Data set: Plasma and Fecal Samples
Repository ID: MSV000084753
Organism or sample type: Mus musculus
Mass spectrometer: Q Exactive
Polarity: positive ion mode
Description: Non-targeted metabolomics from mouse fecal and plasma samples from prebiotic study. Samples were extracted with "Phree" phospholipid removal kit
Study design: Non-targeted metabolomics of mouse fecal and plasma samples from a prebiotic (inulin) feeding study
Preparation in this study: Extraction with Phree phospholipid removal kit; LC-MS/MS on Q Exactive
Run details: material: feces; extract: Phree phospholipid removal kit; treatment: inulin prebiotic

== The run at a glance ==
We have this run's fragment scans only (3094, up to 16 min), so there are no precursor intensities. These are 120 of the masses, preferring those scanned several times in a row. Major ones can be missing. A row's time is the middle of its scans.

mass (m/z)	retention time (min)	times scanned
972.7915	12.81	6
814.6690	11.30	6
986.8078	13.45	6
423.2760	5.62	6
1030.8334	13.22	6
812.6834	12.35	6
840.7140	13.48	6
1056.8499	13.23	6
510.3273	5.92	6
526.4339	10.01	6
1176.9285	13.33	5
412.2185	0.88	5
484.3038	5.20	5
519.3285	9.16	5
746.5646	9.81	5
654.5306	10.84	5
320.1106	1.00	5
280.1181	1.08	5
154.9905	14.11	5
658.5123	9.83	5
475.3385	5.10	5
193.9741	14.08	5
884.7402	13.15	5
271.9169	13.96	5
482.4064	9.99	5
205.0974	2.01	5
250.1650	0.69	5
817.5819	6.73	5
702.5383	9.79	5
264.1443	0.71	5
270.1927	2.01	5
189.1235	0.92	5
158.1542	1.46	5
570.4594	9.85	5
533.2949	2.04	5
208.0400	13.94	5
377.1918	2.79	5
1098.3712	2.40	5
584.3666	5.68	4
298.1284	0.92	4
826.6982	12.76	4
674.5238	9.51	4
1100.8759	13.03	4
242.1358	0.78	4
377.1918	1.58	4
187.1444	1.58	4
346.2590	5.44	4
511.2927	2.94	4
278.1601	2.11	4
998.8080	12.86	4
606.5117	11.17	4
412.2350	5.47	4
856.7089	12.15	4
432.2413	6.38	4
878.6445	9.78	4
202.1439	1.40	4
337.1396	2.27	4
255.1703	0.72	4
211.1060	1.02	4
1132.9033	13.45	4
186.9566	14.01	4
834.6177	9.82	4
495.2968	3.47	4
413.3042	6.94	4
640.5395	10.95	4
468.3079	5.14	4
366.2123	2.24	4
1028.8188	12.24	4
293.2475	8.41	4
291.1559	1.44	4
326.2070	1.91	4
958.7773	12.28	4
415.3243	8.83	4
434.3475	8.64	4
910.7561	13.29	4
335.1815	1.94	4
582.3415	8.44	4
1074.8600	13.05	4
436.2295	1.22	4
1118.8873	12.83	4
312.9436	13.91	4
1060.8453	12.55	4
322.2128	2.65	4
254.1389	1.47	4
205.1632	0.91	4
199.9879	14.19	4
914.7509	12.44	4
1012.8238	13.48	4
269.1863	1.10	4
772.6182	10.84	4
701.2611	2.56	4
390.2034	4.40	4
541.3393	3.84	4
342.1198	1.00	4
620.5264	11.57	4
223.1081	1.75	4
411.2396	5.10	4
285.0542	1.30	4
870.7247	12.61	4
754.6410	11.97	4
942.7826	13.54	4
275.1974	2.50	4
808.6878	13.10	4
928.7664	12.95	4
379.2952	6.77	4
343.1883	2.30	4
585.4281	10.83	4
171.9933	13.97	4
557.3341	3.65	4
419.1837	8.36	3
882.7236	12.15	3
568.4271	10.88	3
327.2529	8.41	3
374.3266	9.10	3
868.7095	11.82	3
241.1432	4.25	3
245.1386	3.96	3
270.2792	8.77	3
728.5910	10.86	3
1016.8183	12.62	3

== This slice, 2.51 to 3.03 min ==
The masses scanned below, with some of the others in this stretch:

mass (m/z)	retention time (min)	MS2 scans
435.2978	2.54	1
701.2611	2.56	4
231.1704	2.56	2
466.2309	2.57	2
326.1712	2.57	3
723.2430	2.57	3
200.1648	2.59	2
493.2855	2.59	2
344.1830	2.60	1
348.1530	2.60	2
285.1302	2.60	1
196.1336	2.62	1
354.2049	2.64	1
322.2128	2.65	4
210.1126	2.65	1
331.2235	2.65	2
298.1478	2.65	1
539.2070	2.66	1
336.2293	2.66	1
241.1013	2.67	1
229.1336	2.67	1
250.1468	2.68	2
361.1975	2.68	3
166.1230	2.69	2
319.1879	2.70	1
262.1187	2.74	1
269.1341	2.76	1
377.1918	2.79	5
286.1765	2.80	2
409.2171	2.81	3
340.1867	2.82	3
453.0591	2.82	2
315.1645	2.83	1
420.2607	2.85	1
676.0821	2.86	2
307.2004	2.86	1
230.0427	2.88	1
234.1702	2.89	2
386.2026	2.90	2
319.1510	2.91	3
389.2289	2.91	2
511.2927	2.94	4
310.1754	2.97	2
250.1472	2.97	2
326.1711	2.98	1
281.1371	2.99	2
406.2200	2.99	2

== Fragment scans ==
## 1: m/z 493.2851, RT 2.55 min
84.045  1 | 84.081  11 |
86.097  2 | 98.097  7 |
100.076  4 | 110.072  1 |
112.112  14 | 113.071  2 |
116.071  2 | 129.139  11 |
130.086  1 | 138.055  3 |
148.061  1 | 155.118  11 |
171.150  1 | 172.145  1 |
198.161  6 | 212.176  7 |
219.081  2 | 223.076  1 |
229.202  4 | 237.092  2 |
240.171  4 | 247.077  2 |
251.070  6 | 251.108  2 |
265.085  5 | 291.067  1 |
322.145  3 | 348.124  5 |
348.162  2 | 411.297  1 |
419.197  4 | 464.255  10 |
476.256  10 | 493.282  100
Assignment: Small ions: 171.150 C9H19N2O+, 155.118 C8H15N2O+, 138.055 C7H8NO2+, 130.086 C6H12NO2+, 129.139 C7H17N2+, 116.071 C5H10NO2+, 113.071 C5H9N2O+, 112.112 C7H14N+, 100.076 C5H10NO+, 98.097 C6H12N+, 86.097 C5H12N+, 84.081 C5H10N+, 84.045 C4H6NO+. Possible markers: 84.081 (lysine or pipecolate immonium).

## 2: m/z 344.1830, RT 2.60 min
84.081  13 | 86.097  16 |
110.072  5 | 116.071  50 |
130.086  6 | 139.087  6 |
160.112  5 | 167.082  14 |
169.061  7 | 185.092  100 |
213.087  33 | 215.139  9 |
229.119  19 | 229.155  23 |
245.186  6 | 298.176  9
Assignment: Ion C15H26N3O6+, likely [M+H]+ of C15H25N3O6; structure open.
Annotated peaks:
- m/z 84.081 C5H10N+
- m/z 86.097 C5H12N+
- m/z 110.072 C5H8N3+
- m/z 116.071 C5H10NO2+
- m/z 130.086 C6H12NO2+
- m/z 139.087 C7H11N2O+
- m/z 160.112 C11H14N+
- m/z 167.082 C8H11N2O2+
- m/z 169.061 C7H9N2O3+
- m/z 185.092 C8H13N2O3+
- m/z 213.087 C9H13N2O4+
- m/z 215.139 C10H19N2O3+
- m/z 229.119 C10H17N2O4+
- m/z 229.155 C11H21N2O3+
- m/z 245.186 C12H25N2O3+ (C3HNO3 lost)
- m/z 298.176 C14H24N3O4+ (CH2O2 lost)

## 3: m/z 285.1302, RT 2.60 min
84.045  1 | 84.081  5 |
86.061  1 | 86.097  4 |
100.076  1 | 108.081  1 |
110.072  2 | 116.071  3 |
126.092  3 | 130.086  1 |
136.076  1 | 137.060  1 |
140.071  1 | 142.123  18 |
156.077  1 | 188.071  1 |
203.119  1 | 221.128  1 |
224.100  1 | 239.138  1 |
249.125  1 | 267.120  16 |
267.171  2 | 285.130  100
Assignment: Mass differences fit H2O to 267.120. Small ions: 116.071 C5H10NO2+, 86.061 C4H8NO+, 84.081 C5H10N+. Possible markers: 84.081 (lysine or pipecolate immonium).

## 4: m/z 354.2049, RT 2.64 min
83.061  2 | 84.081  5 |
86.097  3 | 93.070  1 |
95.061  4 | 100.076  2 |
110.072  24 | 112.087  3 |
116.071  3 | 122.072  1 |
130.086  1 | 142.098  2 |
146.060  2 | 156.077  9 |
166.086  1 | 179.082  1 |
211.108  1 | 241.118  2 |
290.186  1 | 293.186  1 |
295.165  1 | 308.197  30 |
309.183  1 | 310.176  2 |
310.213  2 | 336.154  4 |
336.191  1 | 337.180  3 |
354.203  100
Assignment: Small ions: 142.098 C6H12N3O+, 116.071 C5H10NO2+, 112.087 C5H10N3+, 100.076 C5H10NO+, 95.061 C5H7N2+, 86.097 C5H12N+, 84.081 C5H10N+, 83.061 C4H7N2+. Possible markers: 84.081 (lysine or pipecolate immonium).

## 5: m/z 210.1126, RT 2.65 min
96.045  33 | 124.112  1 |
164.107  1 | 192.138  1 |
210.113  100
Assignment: Ion C11H16NO3+, likely [M+H]+ of C11H15NO3; structure open.
Annotated peaks:
- m/z 96.045 C5H6NO+
- m/z 124.112 C8H14N+ (C3H2O3 lost)
- m/z 164.107 C10H14NO+ (CH2O2 lost)
- m/z 210.113 C11H16NO3+ (precursor)
Structure candidates for C11H15NO3 [M+H]+, most likely first:
- 0.05 CCC(C)C(C(=O)O)n1ccccc1=O (in silico)
- 0.05 4-methyl-2-(2-oxo-1-pyridinyl)pentanoic acid, CC(C)CC(C(=O)O)n1ccccc1=O
- 0.90 something else

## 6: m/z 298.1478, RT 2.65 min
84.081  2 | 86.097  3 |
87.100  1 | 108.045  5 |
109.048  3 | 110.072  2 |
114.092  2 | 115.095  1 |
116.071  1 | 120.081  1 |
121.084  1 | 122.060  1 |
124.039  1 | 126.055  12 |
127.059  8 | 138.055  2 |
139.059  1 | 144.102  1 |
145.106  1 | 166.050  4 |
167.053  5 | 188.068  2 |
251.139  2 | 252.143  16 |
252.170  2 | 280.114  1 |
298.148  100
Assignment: Tentative composition C14H21N2O5+. The selected precursor is its M+1 isotope peak.

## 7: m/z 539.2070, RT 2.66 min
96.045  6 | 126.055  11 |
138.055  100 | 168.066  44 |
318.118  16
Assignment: Ion C21H35N2O14+, likely [M+H]+ of C21H34N2O14; structure open. Likely class: Organooxygen compounds.
Annotated peaks:
- m/z 96.045 C5H6NO+
- m/z 126.055 C6H8NO2+
- m/z 138.055 C7H8NO2+
- m/z 168.066 C8H10NO3+
- m/z 318.118 C13H20NO8+

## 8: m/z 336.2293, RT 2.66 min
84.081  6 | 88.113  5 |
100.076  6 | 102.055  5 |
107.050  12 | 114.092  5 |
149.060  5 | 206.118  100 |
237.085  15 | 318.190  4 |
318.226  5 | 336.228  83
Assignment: Ion C18H30N3O3+, likely [M+H]+ of C18H29N3O3; structure open. Likely class: Phenols.
Annotated peaks:
- m/z 84.081 C5H10N+
- m/z 88.113 C5H14N+
- m/z 100.076 C5H10NO+
- m/z 102.055 C4H8NO2+
- m/z 107.050 C7H7O+
- m/z 114.092 C6H12NO+
- m/z 149.060 C9H9O2+
- m/z 206.118 C12H16NO2+
- m/z 336.228 C18H30N3O3+ (precursor)
Structure candidates for C18H29N3O3 [M+H]+, most likely first:
- 0.22 CC(=O)NCCCCNCCCNC(=O)CCc1ccc(O)cc1 (in silico)
- 0.78 something else

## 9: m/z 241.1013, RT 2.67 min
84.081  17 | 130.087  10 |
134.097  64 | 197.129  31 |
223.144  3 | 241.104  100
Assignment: Formula candidates: C11H17N2O2S+ 0.64. The first would be C11H16N2O2S as [M+H]+. If C11H17N2O2S+: assigned ions: 197.129 C10H17N2O2+, 134.097 C9H12N+, 130.087 C6H12NO2+, 84.081 C5H10N+.

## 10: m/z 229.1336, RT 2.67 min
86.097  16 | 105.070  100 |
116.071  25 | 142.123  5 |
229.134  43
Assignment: Tentative composition C14H17N2O+.
Annotated peaks:
- m/z 86.097 C5H12N+
- m/z 105.070 C8H9+
- m/z 229.134 C14H17N2O+ (precursor)

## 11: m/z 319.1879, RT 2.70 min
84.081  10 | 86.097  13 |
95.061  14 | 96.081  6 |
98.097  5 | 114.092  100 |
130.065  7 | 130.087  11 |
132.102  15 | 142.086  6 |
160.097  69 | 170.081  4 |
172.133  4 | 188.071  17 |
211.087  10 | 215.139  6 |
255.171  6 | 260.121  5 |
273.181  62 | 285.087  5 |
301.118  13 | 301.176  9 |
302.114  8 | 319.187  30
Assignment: Tentative composition C14H27N2O6+.
Annotated peaks:
- m/z 84.081 C5H10N+
- m/z 86.097 C5H12N+
- m/z 95.061 C5H7N2+
- m/z 96.081 C6H10N+
- m/z 98.097 C6H12N+
- m/z 114.092 C6H12NO+
- m/z 130.065 C9H8N+
- m/z 130.087 C6H12NO2+
- m/z 132.102 C6H14NO2+
- m/z 142.086 C7H12NO2+
- m/z 160.097 C7H14NO3+
- m/z 170.081 C8H12NO3+
- m/z 172.133 C9H18NO2+
- m/z 188.071 C11H10NO2+
- m/z 215.139 C10H19N2O3+
- m/z 255.171 C13H23N2O3+ (CH2O2 + H2O lost)
- m/z 273.181 C13H25N2O4+ (CH2O2 lost)
- m/z 301.176 C14H25N2O5+ (H2O lost)
- m/z 319.187 C14H27N2O6+ (precursor)

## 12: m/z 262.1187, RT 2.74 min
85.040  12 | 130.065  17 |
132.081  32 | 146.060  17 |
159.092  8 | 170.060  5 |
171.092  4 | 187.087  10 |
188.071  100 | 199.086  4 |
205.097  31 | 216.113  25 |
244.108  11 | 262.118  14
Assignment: Ion formula C13H16N3O3+; adduct and structure open. Likely class: Carboxylic acids and derivatives.
Annotated peaks:
- m/z 85.040 C3H5N2O+
- m/z 130.065 C9H8N+
- m/z 132.081 C9H10N+
- m/z 146.060 C9H8NO+
- m/z 159.092 C10H11N2+
- m/z 170.060 C11H8NO+ (C2H8N2O2 lost)
- m/z 171.092 C11H11N2+ (C2H5NO3 lost)
- m/z 187.087 C11H11N2O+ (C2H5NO2 lost)
- m/z 188.071 C11H10NO2+ (C2H6N2O lost)
- m/z 199.086 C12H11N2O+ (CH5NO2 lost)
- m/z 205.097 C11H13N2O2+ (C2H3NO lost)
- m/z 216.113 C12H14N3O+ (CH2O2 lost)
- m/z 244.108 C13H14N3O2+ (H2O lost)
- m/z 262.118 C13H16N3O3+ (precursor)

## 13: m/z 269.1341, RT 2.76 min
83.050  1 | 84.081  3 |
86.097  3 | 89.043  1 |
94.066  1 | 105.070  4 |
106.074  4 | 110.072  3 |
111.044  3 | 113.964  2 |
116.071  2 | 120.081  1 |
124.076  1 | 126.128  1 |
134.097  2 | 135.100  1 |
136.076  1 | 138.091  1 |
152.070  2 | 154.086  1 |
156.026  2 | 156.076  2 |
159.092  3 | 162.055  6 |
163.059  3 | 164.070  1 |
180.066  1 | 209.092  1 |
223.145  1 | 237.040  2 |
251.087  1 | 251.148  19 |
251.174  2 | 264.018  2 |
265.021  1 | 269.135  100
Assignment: Small ions: 156.076 C6H10N3O2+, 116.071 C5H10NO2+, 105.070 C8H9+, 86.097 C5H12N+, 84.081 C5H10N+. Possible markers: 86.097 (leucine or isoleucine immonium), 84.081 (lysine or pipecolate immonium).

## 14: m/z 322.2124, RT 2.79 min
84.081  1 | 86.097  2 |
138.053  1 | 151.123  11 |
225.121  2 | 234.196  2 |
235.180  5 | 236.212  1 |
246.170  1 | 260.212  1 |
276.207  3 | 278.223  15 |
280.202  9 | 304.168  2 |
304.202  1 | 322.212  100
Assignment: Tentative composition C17H28N3O3+.
Annotated peaks:
- m/z 84.081 C5H10N+
- m/z 86.097 C5H12N+
- m/z 151.123 C9H15N2+
- m/z 234.196 C14H24N3+ (C3H4O3 lost)
- m/z 235.180 C14H23N2O+ (C3H5NO2 lost)
- m/z 236.212 C14H26N3+ (C3H2O3 lost)
- m/z 260.212 C16H26N3+ (CH2O3 lost)
- m/z 276.207 C16H26N3O+ (CH2O2 lost)
- m/z 278.223 C16H28N3O+ (CO2 lost)
- m/z 280.202 C15H26N3O2+ (C2H2O lost)
- m/z 304.202 C17H26N3O2+ (H2O lost)
- m/z 322.212 C17H28N3O3+ (precursor)
Structure candidates for C17H27N3O3 [M+H]+, most likely first:
- 0.16 CC(=O)NC(CCCCNCCCCc1cccnc1)C(=O)O (in silico)
- 0.84 something else

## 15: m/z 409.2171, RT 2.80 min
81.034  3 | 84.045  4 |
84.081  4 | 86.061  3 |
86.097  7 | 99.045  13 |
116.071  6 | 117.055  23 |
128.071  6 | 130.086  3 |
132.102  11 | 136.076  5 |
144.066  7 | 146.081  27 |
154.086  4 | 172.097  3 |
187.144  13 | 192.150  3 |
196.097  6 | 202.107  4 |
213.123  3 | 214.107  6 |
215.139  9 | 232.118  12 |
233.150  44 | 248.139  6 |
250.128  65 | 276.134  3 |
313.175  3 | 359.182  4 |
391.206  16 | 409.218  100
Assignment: Ion C17H33N2O9+, likely [M+H]+ of C17H32N2O9; structure open.
Annotated peaks:
- m/z 81.034 C5H5O+
- m/z 84.045 C4H6NO+
- m/z 84.081 C5H10N+
- m/z 86.061 C4H8NO+
- m/z 86.097 C5H12N+
- m/z 99.045 C5H7O2+
- m/z 116.071 C5H10NO2+
- m/z 117.055 C5H9O3+
- m/z 128.071 C6H10NO2+
- m/z 130.086 C6H12NO2+
- m/z 132.102 C6H14NO2+
- m/z 136.076 C8H10NO+
- m/z 144.066 C6H10NO3+
- m/z 146.081 C6H12NO3+
- m/z 154.086 C8H12NO2+
- m/z 172.097 C8H14NO3+
- m/z 187.144 C9H19N2O2+
- m/z 196.097 C10H14NO3+
- m/z 202.107 C9H16NO4+
- m/z 213.123 C10H17N2O3+
- m/z 214.107 C10H16NO4+
- m/z 215.139 C10H19N2O3+
- m/z 232.118 C10H18NO5+
- m/z 233.150 C10H21N2O4+
- m/z 250.128 C10H20NO6+
- m/z 313.175 C15H25N2O5+
- m/z 359.182 C16H27N2O7+
- m/z 409.218 C17H33N2O9+ (precursor)

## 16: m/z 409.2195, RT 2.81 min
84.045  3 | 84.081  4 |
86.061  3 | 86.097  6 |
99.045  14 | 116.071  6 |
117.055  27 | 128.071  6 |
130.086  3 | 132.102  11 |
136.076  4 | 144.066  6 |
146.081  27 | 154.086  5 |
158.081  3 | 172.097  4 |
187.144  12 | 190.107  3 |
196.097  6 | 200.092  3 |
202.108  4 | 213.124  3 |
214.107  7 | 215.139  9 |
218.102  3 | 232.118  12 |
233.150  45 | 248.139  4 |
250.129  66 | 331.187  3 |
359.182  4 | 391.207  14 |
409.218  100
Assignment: Ion C17H33N2O9+, likely [M+H]+ of C17H32N2O9; structure open.
Annotated peaks:
- m/z 84.045 C4H6NO+
- m/z 84.081 C5H10N+
- m/z 86.061 C4H8NO+
- m/z 86.097 C5H12N+
- m/z 99.045 C5H7O2+
- m/z 116.071 C5H10NO2+
- m/z 117.055 C5H9O3+
- m/z 128.071 C6H10NO2+
- m/z 130.086 C6H12NO2+
- m/z 132.102 C6H14NO2+
- m/z 136.076 C8H10NO+
- m/z 144.066 C6H10NO3+
- m/z 146.081 C6H12NO3+
- m/z 154.086 C8H12NO2+
- m/z 158.081 C7H12NO3+
- m/z 172.097 C8H14NO3+
- m/z 187.144 C9H19N2O2+
- m/z 190.107 C8H16NO4+
- m/z 196.097 C10H14NO3+
- m/z 200.092 C9H14NO4+
- m/z 202.108 C9H16NO4+
- m/z 213.124 C10H17N2O3+
- m/z 214.107 C10H16NO4+
- m/z 215.139 C10H19N2O3+
- m/z 218.102 C9H16NO5+
- m/z 232.118 C10H18NO5+
- m/z 233.150 C10H21N2O4+
- m/z 250.129 C10H20NO6+
- m/z 331.187 C15H27N2O6+ (C2H6O3 lost)
- m/z 359.182 C16H27N2O7+
- m/z 391.207 C17H31N2O8+ (H2O lost)
- m/z 409.218 C17H33N2O9+ (precursor)

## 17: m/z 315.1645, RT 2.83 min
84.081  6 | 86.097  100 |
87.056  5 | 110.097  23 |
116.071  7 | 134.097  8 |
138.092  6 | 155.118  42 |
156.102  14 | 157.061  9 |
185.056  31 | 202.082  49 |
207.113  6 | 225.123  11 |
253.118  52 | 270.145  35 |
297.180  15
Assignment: Small ions: 156.102 C8H14NO2+, 155.118 C8H15N2O+, 134.097 C9H12N+, 116.071 C5H10NO2+, 110.097 C7H12N+, 87.056 C3H7N2O+, 86.097 C5H12N+, 84.081 C5H10N+.

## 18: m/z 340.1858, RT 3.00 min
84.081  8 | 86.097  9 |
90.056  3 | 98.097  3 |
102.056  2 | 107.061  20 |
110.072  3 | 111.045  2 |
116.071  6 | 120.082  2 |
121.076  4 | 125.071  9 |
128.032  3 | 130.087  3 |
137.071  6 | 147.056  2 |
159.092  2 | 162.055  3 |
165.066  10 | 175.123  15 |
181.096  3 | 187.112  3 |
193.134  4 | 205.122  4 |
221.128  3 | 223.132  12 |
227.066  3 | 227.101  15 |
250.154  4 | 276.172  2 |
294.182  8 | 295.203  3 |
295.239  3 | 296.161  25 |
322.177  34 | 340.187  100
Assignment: Mass differences fit H2O to 322.177. Formula candidates: C16H26N3O5+ 0.88. The first would be C16H25N3O5 as [M+H]+. If C16H26N3O5+: assigned product ions: 322.177 C16H24N3O4+, 296.161 C14H22N3O4+, 294.182 C15H24N3O3+, 276.172 C15H22N3O2+, 250.154 C13H20N3O2+, 227.066 C9H11N2O5+, 223.132 C13H19O3+, 221.128 C12H17N2O2+, 205.122 C13H17O2+, 193.134 C11H17N2O+, 187.112 C13H15O+, 175.123 C11H15N2+, 165.066 C8H9N2O2+, 162.055 C9H8NO2+, 159.092 C10H11N2+, 147.056 C8H7N2O+, 137.071 C7H9N2O+, 130.087 C6H12NO2+, 125.071 C6H9N2O+, 121.076 C7H9N2+, 120.082 C8H10N+, 116.071 C5H10NO2+, 111.045 C6H7O2+, 110.072 C5H8N3+, 107.061 C6H7N2+, 102.056 C4H8NO2+, 98.097 C6H12N+, 90.056 C3H8NO2+, 86.097 C5H12N+, 84.081 C5H10N+.

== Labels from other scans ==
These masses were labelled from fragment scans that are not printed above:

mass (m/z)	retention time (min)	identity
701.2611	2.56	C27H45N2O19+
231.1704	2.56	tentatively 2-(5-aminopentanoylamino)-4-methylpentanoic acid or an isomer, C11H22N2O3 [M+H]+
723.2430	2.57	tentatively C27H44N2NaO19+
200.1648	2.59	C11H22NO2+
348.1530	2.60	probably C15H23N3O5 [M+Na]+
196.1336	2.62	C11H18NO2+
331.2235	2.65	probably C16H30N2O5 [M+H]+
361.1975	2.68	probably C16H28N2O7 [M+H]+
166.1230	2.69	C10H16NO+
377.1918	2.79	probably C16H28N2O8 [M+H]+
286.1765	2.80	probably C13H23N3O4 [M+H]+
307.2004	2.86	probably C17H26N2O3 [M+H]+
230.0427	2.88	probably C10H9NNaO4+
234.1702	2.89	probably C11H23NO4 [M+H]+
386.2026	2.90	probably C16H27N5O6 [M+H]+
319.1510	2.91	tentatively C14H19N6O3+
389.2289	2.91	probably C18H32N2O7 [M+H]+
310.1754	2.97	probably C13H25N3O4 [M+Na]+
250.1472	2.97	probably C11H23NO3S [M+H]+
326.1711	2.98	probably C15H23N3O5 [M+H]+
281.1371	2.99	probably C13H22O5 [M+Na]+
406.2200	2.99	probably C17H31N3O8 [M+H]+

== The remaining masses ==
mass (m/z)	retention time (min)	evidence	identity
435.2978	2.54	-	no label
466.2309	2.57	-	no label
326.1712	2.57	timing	probably [M+H]+ of the molecule that gives 348.1530 (C15H23N3O5)
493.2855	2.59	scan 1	no label
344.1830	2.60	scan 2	probably C15H25N3O6 [M+H]+
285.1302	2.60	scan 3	no label
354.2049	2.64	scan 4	no label
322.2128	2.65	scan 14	tentatively C17H28N3O3+
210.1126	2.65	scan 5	probably C11H15NO3 [M+H]+
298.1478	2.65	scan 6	perhaps an isotope peak of C14H21N2O5+
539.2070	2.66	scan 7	probably C21H34N2O14 [M+H]+
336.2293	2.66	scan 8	probably C18H29N3O3 [M+H]+
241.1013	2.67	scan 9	no label
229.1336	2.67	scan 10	tentatively C14H17N2O+
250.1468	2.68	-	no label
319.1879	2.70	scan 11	tentatively C14H27N2O6+
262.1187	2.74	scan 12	C13H16N3O3+
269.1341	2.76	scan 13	no label
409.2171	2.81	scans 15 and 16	probably C17H32N2O9 [M+H]+
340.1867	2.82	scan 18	no label
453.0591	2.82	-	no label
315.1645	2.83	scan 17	no label
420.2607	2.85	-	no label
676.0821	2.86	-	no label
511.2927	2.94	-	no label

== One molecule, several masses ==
- At 2.60 min, 2 masses probably come from one molecule, C15H23N3O5: 348.1530 [M+Na]+ and 326.1712 [M+H]+.